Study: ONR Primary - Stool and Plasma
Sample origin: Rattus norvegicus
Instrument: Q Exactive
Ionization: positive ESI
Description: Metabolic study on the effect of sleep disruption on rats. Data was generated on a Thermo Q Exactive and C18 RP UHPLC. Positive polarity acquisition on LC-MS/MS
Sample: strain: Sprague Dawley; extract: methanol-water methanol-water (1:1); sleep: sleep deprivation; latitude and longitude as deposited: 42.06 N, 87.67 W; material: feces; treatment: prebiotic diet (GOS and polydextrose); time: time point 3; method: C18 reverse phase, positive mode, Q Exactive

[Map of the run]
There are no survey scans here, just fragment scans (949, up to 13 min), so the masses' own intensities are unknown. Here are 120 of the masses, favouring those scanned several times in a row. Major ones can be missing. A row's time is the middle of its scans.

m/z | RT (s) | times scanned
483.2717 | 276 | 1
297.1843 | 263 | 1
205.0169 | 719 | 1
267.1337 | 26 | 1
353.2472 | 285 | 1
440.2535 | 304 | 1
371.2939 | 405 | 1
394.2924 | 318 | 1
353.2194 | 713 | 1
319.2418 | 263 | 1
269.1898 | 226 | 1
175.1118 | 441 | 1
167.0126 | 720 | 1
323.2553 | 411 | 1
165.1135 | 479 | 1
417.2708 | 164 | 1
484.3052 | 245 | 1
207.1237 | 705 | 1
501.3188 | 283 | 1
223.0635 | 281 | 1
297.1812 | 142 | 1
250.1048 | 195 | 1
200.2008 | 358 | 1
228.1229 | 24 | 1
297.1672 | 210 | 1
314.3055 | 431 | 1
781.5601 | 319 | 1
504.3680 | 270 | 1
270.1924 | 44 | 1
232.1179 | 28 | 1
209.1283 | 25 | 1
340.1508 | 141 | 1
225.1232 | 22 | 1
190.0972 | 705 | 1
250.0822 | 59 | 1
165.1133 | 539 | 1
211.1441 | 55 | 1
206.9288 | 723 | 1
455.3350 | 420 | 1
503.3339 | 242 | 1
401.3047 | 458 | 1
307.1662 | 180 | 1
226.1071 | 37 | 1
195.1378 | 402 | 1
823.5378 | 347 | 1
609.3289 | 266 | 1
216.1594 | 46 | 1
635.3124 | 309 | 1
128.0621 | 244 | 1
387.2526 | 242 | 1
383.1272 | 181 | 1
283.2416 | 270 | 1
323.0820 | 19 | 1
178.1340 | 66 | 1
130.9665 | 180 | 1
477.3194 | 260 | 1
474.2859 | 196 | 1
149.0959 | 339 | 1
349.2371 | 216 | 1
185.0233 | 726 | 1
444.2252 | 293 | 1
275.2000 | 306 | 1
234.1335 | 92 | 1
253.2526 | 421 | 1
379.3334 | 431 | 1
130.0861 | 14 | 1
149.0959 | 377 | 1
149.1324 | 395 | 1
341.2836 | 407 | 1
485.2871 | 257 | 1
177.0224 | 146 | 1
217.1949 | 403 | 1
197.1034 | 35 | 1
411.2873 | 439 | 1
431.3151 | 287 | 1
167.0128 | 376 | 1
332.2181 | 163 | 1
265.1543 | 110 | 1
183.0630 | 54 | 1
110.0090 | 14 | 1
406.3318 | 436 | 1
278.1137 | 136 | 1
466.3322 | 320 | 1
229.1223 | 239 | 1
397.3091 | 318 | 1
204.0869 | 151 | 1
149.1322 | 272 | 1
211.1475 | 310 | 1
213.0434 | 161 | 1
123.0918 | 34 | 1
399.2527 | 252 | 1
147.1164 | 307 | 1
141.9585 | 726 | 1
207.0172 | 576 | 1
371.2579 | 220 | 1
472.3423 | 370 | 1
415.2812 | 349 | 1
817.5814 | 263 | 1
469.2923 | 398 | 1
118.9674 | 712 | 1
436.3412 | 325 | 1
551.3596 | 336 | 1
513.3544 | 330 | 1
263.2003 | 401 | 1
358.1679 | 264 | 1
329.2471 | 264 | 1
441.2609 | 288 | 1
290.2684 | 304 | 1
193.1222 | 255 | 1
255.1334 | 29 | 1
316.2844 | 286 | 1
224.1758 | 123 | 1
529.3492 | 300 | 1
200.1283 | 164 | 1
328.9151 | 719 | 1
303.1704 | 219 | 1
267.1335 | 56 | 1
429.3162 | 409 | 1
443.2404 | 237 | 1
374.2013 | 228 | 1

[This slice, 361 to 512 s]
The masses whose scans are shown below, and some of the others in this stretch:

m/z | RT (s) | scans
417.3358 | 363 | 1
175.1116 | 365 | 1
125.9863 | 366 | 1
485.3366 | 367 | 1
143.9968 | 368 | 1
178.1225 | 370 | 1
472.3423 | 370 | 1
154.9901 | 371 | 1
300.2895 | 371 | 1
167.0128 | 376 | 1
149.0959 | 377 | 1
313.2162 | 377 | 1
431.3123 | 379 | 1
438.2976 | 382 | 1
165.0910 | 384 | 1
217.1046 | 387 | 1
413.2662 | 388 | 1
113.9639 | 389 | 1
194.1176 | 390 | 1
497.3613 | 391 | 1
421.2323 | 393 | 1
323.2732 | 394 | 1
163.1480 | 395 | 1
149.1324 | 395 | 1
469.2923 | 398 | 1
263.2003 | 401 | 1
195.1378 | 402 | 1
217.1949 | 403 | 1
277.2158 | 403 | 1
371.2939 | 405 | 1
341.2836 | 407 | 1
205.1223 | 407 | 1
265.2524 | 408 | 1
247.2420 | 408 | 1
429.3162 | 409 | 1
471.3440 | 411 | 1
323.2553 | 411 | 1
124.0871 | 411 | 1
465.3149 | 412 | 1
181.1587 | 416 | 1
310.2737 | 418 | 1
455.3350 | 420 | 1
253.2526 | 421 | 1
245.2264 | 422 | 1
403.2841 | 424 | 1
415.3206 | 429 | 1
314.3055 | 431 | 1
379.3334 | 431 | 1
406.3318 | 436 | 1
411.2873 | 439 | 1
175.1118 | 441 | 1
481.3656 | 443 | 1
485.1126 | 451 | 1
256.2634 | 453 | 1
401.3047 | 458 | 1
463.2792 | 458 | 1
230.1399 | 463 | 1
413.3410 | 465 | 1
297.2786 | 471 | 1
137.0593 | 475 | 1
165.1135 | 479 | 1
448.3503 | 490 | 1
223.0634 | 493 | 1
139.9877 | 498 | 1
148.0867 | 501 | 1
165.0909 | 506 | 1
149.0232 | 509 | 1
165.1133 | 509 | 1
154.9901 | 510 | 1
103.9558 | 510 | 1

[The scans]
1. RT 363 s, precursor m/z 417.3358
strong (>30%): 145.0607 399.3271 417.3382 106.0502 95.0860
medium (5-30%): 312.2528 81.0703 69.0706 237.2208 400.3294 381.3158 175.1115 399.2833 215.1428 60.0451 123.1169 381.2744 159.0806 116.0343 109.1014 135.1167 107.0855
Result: Ion formula C27H45O3+; adduct and structure open.
Peak assignments:
- 69.0706: C5H9+
- 81.0703: C6H9+
- 95.0860: C7H11+
- 107.0855: C8H11+
- 109.1014: C8H13+
- 123.1169: C9H15+
- 135.1167: C10H15+
- 159.0806: C11H11O+
- 175.1115: C12H15O+
- 215.1428: C15H19O+
- 237.2208: C16H29O+
- 381.3158: C27H41O+
- 399.3271: C27H43O2+
- 417.3382: C27H45O3+ precursor
Structure candidates for C27H44O3 [M+H]+, most likely first:
- 3beta,26-dihydroxycholest-5-en-7-one, CC(CO)CCCC(C)C1CCC2C3C(=O)C=C4CC(O)CCC4(C)C3CCC12C: 11%
- 7-keto-25-hydroxycholesterol, CC(CCCC(C)(C)O)C1CCC2C3C(=O)C=C4CC(O)CCC4(C)C3CCC12C: 5%
- CC(CCC(C)(C)O)C1CCC2C3C(=O)C=C4CC(C)(O)CCC4(C)C3CCC12C: 3%
- something else: 81%

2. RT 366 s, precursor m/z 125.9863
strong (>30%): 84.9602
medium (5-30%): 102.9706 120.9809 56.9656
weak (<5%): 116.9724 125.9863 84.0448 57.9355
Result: Likely calcium adduct ion: CaC3H4NO2+.

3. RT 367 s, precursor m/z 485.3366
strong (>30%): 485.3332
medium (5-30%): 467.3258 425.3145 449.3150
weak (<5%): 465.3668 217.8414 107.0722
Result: Mass differences fit H2O to 467.3258, 2 H2O to 449.3150. No confident formula. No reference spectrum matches.

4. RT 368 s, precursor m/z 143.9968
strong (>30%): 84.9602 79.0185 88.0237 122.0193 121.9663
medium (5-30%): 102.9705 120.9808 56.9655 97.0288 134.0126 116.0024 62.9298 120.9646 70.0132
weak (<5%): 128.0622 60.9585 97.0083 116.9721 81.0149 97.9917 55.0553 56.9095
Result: Fragments with one fitting formula: 97.0288 C5H5O2+, 79.0185 C5H3O+. No confident formula. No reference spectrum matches.

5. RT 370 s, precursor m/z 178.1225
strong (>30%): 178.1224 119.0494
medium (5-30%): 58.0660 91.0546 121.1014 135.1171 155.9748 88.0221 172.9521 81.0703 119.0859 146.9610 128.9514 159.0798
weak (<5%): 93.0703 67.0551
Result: Ion C11H16NO+, likely [M]+ of C11H16NO; structure open.
Peak assignments:
- 58.0660: C3H8N+
- 67.0551: C5H7+
- 81.0703: C6H9+
- 91.0546: C7H7+
- 93.0703: C7H9+
- 119.0494: C8H7O+
- 119.0859: C9H11+
- 121.1014: C9H13+
- 135.1171: C10H15+
- 178.1224: C11H16NO+ precursor
Structure candidates for C11H16NO [M]+, most likely first:
- (2-formylphenyl)methyl-trimethylazanium, C[N+](C)(C)Cc1ccccc1C=O: 35%
- trimethyl(phenacyl)azanium, C[N+](C)(C)CC(=O)c1ccccc1: 14%
- (3-formylphenyl)methyl-trimethylazanium, C[N+](C)(C)Cc1cccc(C=O)c1: 12%
- (4-formylphenyl)methyl-trimethylazanium, C[N+](C)(C)Cc1ccc(C=O)cc1: 10%
- something else: 29%

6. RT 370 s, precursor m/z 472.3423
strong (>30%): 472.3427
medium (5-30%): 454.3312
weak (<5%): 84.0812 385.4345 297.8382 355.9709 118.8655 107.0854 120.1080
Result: Best ion formula, uncertain: C29H46NO4+.
Peak assignments:
- 84.0812: C5H10N+
- 107.0854: C8H11+
- 454.3312: C29H44NO3+
- 472.3427: C29H46NO4+ precursor

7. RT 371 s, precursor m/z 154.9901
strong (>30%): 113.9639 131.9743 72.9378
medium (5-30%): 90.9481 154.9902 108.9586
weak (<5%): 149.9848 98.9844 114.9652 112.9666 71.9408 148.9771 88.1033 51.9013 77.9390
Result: Reads as inorganic or metal-containing ion.

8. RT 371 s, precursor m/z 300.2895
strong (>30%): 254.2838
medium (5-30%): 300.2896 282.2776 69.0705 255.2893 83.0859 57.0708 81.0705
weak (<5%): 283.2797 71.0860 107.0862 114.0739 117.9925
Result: Ion C18H38NO2+, likely [M+H]+ of C18H37NO2; structure open.
Peak assignments:
- 57.0708: C4H9+
- 69.0705: C5H9+
- 71.0860: C5H11+
- 81.0705: C6H9+
- 83.0859: C6H11+
- 107.0862: C8H11+
- 254.2838: C17H36N+
- 300.2896: C18H38NO2+ precursor
Structure candidates for C18H37NO2 [M+H]+, most likely first:
- 2-aminooctadecanoic acid, CCCCCCCCCCCCCCCCC(N)C(=O)O: 6%
- 3-dehydro-sphinganine, CCCCCCCCCCCCCCCC(=O)C(N)CO: 5%
- something else: 89%

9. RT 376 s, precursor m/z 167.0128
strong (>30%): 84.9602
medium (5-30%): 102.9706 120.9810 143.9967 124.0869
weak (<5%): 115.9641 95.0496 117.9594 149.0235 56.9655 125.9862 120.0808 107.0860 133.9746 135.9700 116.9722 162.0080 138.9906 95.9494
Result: Reads as inorganic or metal-containing ion.

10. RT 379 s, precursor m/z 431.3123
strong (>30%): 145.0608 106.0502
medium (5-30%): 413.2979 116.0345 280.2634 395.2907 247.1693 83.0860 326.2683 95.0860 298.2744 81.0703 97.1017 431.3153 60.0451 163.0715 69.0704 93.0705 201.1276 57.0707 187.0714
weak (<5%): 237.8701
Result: Ion C22H43N2O6+, likely [M+H]+ of C22H42N2O6; structure open. Likely class: Carboxylic acids and derivatives.
Peak assignments:
- 57.0707: C4H9+
- 60.0451: C2H6NO+
- 69.0704: C5H9+
- 81.0703: C6H9+
- 83.0860: C6H11+
- 93.0705: C7H9+
- 95.0860: C7H11+
- 97.1017: C7H13+
- 106.0502: C3H8NO3+
- 116.0345: C4H6NO3+
- 145.0608: C5H9N2O3+
- 163.0715: C5H11N2O4+
- 187.0714: C7H11N2O4+
- 201.1276: C14H17O+
- 280.2634: C18H34NO+
- 298.2744: C18H36NO2+
- 326.2683: C19H36NO3+
- 395.2907: C22H39N2O4+
- 431.3153: C22H43N2O6+ precursor

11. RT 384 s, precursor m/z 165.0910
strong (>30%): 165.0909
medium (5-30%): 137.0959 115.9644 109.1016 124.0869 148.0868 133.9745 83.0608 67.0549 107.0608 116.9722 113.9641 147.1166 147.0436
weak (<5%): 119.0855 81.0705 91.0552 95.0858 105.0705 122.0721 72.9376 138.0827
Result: Best ion formula, uncertain: C10H13O2+.

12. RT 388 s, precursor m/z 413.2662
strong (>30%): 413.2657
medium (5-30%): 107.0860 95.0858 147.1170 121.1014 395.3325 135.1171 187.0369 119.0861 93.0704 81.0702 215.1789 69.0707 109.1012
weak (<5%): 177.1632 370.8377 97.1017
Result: Ion C24H38NaO4+, likely [M+Na]+ of C24H38O4; structure open.
Peak assignments:
- 69.0707: C5H9+
- 81.0702: C6H9+
- 93.0704: C7H9+
- 95.0858: C7H11+
- 97.1017: C7H13+
- 107.0860: C8H11+
- 109.1012: C8H13+
- 119.0861: C9H11+
- 121.1014: C9H13+
- 135.1171: C10H15+
- 147.1170: C11H15+
- 177.1632: C13H21+
- 187.0369: C9H8NaO3+
- 215.1789: C16H23+
- 413.2657: C24H38NaO4+ precursor

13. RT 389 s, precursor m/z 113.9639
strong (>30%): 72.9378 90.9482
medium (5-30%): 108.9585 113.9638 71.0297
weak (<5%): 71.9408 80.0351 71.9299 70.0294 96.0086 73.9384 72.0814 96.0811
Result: Likely iron adduct ion: FeC2H4NO+.

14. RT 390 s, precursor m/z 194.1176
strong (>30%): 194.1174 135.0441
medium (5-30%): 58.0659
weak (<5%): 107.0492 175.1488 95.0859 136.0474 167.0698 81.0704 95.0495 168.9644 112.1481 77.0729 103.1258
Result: Tentatively (4-carboxyphenyl)methyl-trimethylazanium, C[N+](C)(C)Cc1ccc(C(=O)O)cc1 (C11H16NO2, [M]+).
Peak assignments:
- 58.0659: C3H8N+
- 81.0704: C6H9+
- 95.0495: C6H7O+
- 95.0859: C7H11+
- 107.0492: C7H7O+
- 135.0441: C8H7O2+
- 194.1174: C11H16NO2+ precursor
Structure candidates for C11H16NO2 [M]+, most likely first:
- (4-carboxyphenyl)methyl-trimethylazanium, C[N+](C)(C)Cc1ccc(C(=O)O)cc1: 56%
- (3-carboxyphenyl)methyl-trimethylazanium, C[N+](C)(C)Cc1cccc(C(=O)O)c1: 6%
- something else: 38%

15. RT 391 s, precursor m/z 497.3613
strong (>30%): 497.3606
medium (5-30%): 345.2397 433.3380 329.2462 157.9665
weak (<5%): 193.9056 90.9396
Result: Best ion formula, uncertain: C30H50NaO4+. This scan alone may not settle the call.

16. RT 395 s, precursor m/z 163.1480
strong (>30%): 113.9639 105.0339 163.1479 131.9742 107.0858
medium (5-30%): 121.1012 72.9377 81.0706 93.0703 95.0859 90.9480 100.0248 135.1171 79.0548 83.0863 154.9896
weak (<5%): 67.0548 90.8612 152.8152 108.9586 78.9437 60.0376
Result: Best ion formula, uncertain: C12H19+. Some main peaks are unassigned, so the spectrum may be mixed.

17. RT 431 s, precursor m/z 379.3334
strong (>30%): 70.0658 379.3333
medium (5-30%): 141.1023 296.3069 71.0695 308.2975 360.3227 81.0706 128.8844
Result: Best ion formula, uncertain: C23H43N2O2+. This scan alone may not settle the call.
Peak assignments:
- 70.0658: C4H8N+
- 81.0706: C6H9+
- 141.1023: C7H13N2O+
- 379.3333: C23H43N2O2+ precursor

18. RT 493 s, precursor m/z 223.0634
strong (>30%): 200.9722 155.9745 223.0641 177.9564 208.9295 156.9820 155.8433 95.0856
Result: Reads as inorganic or metal-containing ion.

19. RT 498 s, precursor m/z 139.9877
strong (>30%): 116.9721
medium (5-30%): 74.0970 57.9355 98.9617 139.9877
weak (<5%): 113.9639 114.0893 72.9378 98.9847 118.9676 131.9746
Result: Reads as inorganic or metal-containing ion.

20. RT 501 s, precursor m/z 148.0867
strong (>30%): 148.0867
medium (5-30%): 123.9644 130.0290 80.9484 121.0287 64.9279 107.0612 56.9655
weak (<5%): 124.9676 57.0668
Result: Best ion formula, uncertain: C8H10N3+.

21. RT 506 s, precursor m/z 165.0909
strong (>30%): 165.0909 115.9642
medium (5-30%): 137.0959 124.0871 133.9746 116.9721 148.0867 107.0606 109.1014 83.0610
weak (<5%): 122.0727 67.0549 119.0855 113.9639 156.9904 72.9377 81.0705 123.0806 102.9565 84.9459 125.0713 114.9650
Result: Best ion formula, uncertain: C10H13O2+.

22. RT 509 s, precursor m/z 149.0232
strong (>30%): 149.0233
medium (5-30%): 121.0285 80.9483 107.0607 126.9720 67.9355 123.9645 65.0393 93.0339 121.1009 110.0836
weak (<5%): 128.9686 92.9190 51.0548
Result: Ion formula C8H5O3+; adduct and structure open.

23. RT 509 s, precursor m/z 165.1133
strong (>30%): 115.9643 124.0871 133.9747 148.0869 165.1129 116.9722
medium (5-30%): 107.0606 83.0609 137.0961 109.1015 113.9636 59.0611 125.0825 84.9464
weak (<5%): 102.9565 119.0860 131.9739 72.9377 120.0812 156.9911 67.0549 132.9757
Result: Best ion formula, uncertain: C8H13N4+.

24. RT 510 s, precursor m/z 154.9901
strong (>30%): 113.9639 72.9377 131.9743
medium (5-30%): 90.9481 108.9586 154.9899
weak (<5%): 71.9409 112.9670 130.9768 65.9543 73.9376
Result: Reads as inorganic or metal-containing ion.

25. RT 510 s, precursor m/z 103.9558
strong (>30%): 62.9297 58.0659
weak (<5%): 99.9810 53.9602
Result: Reads as inorganic or metal-containing ion. This scan alone may not settle the call.

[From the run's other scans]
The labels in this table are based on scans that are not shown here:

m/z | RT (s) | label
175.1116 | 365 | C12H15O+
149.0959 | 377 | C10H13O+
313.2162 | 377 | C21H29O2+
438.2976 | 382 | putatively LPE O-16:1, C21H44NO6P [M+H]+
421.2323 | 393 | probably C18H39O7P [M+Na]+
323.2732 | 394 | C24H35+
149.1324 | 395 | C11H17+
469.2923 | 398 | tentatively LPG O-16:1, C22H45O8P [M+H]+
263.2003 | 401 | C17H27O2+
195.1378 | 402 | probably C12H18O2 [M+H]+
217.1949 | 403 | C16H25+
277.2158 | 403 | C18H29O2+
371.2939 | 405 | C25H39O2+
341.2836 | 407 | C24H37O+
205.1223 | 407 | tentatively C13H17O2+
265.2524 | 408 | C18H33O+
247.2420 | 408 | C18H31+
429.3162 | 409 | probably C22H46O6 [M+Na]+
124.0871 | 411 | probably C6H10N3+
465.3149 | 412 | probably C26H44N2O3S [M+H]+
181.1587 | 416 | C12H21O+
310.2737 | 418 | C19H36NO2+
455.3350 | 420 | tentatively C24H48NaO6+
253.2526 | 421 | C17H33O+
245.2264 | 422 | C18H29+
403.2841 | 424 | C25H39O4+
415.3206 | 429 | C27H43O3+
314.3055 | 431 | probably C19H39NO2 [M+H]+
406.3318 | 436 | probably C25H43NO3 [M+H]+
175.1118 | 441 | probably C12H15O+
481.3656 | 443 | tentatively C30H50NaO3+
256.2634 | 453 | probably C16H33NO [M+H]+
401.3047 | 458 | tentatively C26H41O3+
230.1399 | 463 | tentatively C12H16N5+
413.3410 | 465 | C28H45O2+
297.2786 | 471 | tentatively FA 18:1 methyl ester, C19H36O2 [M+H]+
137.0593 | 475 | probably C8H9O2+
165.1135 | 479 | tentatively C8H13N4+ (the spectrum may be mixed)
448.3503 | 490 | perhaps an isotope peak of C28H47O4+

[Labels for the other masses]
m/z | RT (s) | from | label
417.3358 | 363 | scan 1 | C27H45O3+
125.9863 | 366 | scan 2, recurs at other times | probably a calcium adduct ion (perhaps background, or a peak's tail)
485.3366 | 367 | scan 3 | not assigned
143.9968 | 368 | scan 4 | not assigned
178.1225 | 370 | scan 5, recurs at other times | probably C11H16NO [M]+ (perhaps background, or a peak's tail)
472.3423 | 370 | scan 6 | tentatively C29H46NO4+
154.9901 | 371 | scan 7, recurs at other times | probably an inorganic or metal-containing ion (perhaps background, or a peak's tail)
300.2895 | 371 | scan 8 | probably C18H37NO2 [M+H]+
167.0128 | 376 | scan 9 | probably an inorganic or metal-containing ion
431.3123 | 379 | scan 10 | probably C22H42N2O6 [M+H]+
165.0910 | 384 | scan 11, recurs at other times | tentatively C10H13O2+ (perhaps background, or a peak's tail)
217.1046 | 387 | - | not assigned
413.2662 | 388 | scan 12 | probably C24H38O4 [M+Na]+
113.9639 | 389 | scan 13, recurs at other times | probably an iron adduct ion (perhaps background, or a peak's tail)
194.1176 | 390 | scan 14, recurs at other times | tentatively (4-carboxyphenyl)methyl-trimethylazanium, C11H16NO2 [M]+, usually a lab contaminant (perhaps background, or a peak's tail)
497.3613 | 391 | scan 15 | tentatively C30H50NaO4+
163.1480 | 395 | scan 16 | tentatively C12H19+ (the spectrum may be mixed)
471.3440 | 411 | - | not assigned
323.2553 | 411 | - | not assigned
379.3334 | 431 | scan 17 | tentatively C23H43N2O2+
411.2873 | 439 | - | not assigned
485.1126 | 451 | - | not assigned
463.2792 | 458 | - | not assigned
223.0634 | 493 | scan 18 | probably an inorganic or metal-containing ion
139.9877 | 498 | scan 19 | probably an inorganic or metal-containing ion
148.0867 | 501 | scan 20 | tentatively C8H10N3+
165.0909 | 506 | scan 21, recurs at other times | tentatively C10H13O2+ (perhaps background, or a peak's tail)
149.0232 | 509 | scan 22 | probably C8H5O3+
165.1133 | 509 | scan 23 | tentatively C8H13N4+
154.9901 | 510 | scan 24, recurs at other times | probably an inorganic or metal-containing ion (perhaps background, or a peak's tail)
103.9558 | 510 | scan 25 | probably an inorganic or metal-containing ion